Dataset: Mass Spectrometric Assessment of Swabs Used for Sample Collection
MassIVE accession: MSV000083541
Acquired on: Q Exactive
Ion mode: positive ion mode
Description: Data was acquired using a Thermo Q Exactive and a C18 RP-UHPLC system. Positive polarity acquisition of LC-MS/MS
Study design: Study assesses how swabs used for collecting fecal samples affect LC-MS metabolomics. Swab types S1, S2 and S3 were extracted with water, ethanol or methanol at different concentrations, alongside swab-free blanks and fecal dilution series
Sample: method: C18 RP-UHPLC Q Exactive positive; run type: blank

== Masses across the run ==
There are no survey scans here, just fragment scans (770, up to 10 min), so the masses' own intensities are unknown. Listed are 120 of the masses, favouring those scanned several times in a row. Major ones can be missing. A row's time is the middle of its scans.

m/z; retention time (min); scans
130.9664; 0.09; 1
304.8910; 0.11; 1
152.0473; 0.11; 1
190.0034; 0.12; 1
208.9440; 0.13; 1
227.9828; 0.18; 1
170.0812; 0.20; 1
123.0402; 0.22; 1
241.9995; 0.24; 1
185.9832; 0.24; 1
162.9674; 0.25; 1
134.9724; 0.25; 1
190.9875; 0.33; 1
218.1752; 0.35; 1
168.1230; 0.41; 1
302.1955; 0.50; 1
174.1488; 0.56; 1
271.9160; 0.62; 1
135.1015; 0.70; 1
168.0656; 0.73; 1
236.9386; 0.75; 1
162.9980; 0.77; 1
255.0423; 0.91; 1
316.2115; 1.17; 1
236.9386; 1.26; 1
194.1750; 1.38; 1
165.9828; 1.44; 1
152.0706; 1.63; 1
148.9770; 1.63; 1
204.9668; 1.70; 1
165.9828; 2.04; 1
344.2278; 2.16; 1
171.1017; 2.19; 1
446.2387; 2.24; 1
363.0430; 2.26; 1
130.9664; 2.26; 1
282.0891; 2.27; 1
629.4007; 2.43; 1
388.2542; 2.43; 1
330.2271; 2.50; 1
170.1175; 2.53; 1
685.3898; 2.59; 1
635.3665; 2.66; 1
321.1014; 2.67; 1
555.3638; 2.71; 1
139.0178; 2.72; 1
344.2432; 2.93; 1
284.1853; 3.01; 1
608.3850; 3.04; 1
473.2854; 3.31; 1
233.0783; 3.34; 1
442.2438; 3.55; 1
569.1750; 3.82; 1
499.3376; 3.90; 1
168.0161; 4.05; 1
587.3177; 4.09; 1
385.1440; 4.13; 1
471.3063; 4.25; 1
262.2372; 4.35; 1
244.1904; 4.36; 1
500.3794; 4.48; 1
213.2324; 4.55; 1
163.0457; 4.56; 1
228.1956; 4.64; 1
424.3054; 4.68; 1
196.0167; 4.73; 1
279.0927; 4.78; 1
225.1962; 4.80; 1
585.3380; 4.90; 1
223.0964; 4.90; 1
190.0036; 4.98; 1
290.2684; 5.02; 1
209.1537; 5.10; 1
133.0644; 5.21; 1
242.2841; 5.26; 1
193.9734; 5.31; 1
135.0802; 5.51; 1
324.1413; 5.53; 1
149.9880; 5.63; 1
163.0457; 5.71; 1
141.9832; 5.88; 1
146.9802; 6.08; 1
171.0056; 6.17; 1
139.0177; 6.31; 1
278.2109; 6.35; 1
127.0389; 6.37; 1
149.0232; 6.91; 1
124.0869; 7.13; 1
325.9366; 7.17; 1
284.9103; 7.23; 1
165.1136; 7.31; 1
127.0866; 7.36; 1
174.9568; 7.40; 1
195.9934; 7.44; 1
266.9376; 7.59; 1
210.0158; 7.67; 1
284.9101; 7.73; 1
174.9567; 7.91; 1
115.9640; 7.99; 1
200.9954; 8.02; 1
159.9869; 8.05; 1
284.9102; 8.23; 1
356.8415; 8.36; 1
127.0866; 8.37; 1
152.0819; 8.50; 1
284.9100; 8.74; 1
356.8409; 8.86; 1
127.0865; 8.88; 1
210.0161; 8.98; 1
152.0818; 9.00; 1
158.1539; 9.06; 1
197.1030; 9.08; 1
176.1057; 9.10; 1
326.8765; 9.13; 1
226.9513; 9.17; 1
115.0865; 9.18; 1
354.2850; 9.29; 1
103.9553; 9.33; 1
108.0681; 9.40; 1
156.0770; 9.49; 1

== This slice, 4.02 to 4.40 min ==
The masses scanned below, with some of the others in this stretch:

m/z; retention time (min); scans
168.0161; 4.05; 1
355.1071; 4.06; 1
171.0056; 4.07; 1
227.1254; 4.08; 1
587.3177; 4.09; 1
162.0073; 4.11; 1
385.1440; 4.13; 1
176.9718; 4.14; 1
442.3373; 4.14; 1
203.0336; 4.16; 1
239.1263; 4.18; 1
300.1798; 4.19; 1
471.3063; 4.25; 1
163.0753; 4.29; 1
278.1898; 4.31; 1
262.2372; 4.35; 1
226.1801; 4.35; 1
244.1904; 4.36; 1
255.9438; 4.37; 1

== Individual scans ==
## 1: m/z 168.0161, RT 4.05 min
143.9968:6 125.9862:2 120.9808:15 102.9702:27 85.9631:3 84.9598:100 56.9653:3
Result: Likely inorganic or metal-containing ion.

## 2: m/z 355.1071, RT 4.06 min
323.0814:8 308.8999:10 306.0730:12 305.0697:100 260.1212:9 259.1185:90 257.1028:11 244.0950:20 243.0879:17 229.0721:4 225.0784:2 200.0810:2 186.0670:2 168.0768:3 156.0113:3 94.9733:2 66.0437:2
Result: Ion C14H19N4O5S+, likely [M+H]+ of C14H18N4O5S; structure open.
Peak assignments:
- 243.0879: C12H11N4O2+
- 244.0950: C12H12N4O2+•
- 257.1028: C13H13N4O2+
- 259.1185: C13H15N4O2+ (CH4O3S lost)
- 305.0697: C13H13N4O3S+
- 323.0814: C13H15N4O4S+ (CH4O lost)

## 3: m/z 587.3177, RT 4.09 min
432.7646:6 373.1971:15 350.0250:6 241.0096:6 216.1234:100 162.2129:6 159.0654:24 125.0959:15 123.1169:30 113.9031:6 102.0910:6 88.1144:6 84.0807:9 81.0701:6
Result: Candidate ion formulas, none certain: C28H47N2O11+, score 0.21.

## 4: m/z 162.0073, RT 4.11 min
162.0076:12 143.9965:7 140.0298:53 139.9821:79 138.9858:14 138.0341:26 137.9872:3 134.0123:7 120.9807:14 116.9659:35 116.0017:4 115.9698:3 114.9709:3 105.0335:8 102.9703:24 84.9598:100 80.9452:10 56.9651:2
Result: Likely inorganic or metal-containing ion.

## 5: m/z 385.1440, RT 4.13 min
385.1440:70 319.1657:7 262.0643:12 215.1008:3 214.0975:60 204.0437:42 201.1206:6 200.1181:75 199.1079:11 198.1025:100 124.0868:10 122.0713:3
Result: Ion C18H21N6O2S+, likely [M+H]+ of C18H20N6O2S; structure open.
Peak assignments:
- 124.0868: C6H10N3+
- 200.1181: C12H14N3+
- 214.0975: C12H12N3O+
- 262.0643: C12H12N3O2S+
- 319.1657: C18H19N6+ (H2O2S lost)
- 385.1440: C18H21N6O2S+ precursor
Candidates for C18H20N6O2S [M+H]+, with the chance of each:
- Cc1cc(C)nc(Nc2ccc(S(=O)(=O)Nc3nc(C)cc(C)n3)cc2)n1 (in silico) (0.23)
- something else (0.77)

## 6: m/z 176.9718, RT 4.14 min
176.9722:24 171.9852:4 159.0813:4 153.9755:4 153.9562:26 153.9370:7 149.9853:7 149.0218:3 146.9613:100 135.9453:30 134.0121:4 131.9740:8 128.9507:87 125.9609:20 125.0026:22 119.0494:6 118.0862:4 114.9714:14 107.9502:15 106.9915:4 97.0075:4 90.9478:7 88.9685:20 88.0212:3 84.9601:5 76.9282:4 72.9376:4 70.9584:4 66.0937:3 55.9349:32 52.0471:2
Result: Likely inorganic or metal-containing ion.

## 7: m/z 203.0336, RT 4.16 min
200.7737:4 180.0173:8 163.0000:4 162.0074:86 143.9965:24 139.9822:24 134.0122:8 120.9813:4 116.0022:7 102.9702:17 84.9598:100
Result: Likely calcium adduct ion: CaC5H11N2O4+.

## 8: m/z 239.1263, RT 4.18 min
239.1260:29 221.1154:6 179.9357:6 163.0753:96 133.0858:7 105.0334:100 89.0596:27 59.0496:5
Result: Ion C13H19O4+, likely [M+H]+ of C13H18O4; structure open.
Peak assignments:
- 59.0496: C3H7O+
- 89.0596: C4H9O2+
- 105.0334: C7H5O+
- 133.0858: C6H13O3+
- 163.0753: C10H11O2+ (C3H8O2 lost)
- 239.1260: C13H19O4+ precursor
Candidates for C13H18O4 [M+H]+, with the chance of each:
- 2-[2-(2-methoxyethoxy)ethoxy]-1-phenylethanone, COCCOCCOCC(=O)c1ccccc1 (0.14)
- 1-(2-hydroxypropoxy)propan-2-yl benzoate, CC(O)COCC(C)OC(=O)c1ccccc1 (0.09)
- something else (0.77)

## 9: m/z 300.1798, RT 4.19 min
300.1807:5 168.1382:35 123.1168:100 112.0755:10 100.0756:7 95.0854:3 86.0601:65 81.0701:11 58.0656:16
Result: The ion is C15H26NO5+.
Peak assignments:
- 58.0656: C3H8N+
- 81.0701: C6H9+
- 86.0601: C4H8NO+
- 100.0756: C5H10NO+
- 112.0755: C6H10NO+
- 123.1168: C9H15+
- 168.1382: C10H18NO+
- 300.1807: C15H26NO5+ precursor

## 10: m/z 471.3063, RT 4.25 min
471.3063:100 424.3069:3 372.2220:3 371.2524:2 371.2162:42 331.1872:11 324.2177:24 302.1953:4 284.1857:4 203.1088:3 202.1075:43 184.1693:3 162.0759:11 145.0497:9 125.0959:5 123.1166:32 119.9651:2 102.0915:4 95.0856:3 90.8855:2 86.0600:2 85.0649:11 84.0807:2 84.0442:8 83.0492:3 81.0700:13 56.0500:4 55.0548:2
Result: Best ion formula, uncertain: C24H43N2O7+.
Peak assignments:
- 55.0548: C4H7+
- 56.0500: C3H6N+
- 81.0700: C6H9+
- 83.0492: C5H7O+
- 84.0442: C4H6NO+
- 84.0807: C5H10N+
- 85.0649: C5H9O+
- 86.0600: C4H8NO+
- 95.0856: C7H11+
- 102.0915: C5H12NO+
- 123.1166: C9H15+
- 125.0959: C8H13O+
- 145.0497: C6H9O4+
- 162.0759: C6H12NO4+
- 184.1693: C11H22NO+
- 202.1075: C9H16NO4+
- 284.1857: C15H26NO4+
- 302.1953: C15H28NO5+
- 324.2177: C18H30NO4+
- 331.1872: C15H27N2O6+
- 371.2162: C18H31N2O6+
- 471.3063: C24H43N2O7+ precursor

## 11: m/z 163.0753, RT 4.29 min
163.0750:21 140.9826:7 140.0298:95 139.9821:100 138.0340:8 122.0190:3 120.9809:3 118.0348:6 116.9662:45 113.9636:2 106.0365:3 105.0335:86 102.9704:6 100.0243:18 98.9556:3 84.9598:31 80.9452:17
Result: Best ion formula, uncertain: C10H11O2+. Much of the strong signal is not assigned to this ion.

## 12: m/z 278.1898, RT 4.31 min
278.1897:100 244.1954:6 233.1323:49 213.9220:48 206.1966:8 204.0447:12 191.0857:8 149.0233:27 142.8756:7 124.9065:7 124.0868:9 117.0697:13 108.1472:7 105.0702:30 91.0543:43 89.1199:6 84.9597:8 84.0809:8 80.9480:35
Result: The ion is C20H24N+.

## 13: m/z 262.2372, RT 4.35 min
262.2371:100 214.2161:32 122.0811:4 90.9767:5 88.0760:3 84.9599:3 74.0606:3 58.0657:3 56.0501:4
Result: The ion is C14H32NO3+. Class: Organonitrogen compounds.
Peak assignments:
- 56.0501: C3H6N+
- 58.0657: C3H8N+
- 74.0606: C3H8NO+
- 88.0760: C4H10NO+
- 122.0811: C4H12NO3+
- 214.2161: C13H28NO+ (CH4O2 lost)
- 262.2371: C14H32NO3+ precursor
Candidates for C14H32NO3 [M]+, with the chance of each:
- CCCCCCCCCC[N+](O)(CCO)CCO (in silico) (0.15)
- something else (0.85)

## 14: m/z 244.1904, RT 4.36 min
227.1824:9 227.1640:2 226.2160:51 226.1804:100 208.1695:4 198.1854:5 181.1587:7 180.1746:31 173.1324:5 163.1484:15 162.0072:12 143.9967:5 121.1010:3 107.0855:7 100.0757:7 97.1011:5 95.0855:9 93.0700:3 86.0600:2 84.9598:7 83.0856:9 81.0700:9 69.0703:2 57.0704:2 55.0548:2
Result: Ion C13H26NO3+, likely [M+H]+ of C13H25NO3; structure open.
Peak assignments:
- 81.0700: C6H9+
- 83.0856: C6H11+
- 95.0855: C7H11+
- 97.1011: C7H13+
- 100.0757: C5H10NO+
- 107.0855: C8H11+
- 163.1484: C12H19+
- 173.1324: C13H17+
- 180.1746: C12H22N+ (CH2O2 + H2O lost)
- 181.1587: C12H21O+ (CH5NO2 lost)
- 198.1854: C12H24NO+ (CH2O2 lost)
- 208.1695: C13H22NO+ (2 H2O lost)
- 226.1804: C13H24NO2+ (H2O lost)
Candidates for C13H25NO3 [M+H]+, with the chance of each:
- 13-amino-13-oxotridecanoic acid, NC(=O)CCCCCCCCCCCC(=O)O (in silico) (0.21)
- something else (0.79)

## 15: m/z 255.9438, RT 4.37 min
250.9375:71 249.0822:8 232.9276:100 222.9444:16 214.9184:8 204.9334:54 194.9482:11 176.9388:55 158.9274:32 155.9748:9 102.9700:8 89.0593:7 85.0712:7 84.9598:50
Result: Likely inorganic or metal-containing ion.

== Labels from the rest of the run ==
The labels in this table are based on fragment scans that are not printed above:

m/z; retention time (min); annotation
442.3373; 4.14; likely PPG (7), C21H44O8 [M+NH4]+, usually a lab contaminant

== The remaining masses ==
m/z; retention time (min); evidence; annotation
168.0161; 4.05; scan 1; probably an inorganic or metal-containing ion
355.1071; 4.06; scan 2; probably C14H18N4O5S [M+H]+
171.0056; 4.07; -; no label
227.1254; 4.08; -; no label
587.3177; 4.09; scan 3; no label
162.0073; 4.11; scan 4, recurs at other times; probably an inorganic or metal-containing ion (perhaps background, or a peak's tail)
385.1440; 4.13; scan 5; probably C18H20N6O2S [M+H]+
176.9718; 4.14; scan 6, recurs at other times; probably an inorganic or metal-containing ion (perhaps background, or a peak's tail)
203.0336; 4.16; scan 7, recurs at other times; probably a calcium adduct ion (perhaps background, or a peak's tail)
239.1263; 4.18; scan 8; probably C13H18O4 [M+H]+
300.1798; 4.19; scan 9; C15H26NO5+
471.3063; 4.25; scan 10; tentatively C24H43N2O7+
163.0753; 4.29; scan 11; tentatively C10H11O2+ (the spectrum may be mixed)
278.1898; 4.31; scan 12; probably C20H24N+
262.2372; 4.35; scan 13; C14H32NO3+
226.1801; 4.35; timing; probably [M+H-H2O]+ of the molecule that gives 244.1904 (C13H25NO3)
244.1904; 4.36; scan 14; probably C13H25NO3 [M+H]+
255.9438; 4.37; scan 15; probably an inorganic or metal-containing ion

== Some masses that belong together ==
- At 4.36 min, 2 masses probably come from one molecule, C13H25NO3: 244.1904 [M+H]+ and 226.1801 [M+H-H2O]+.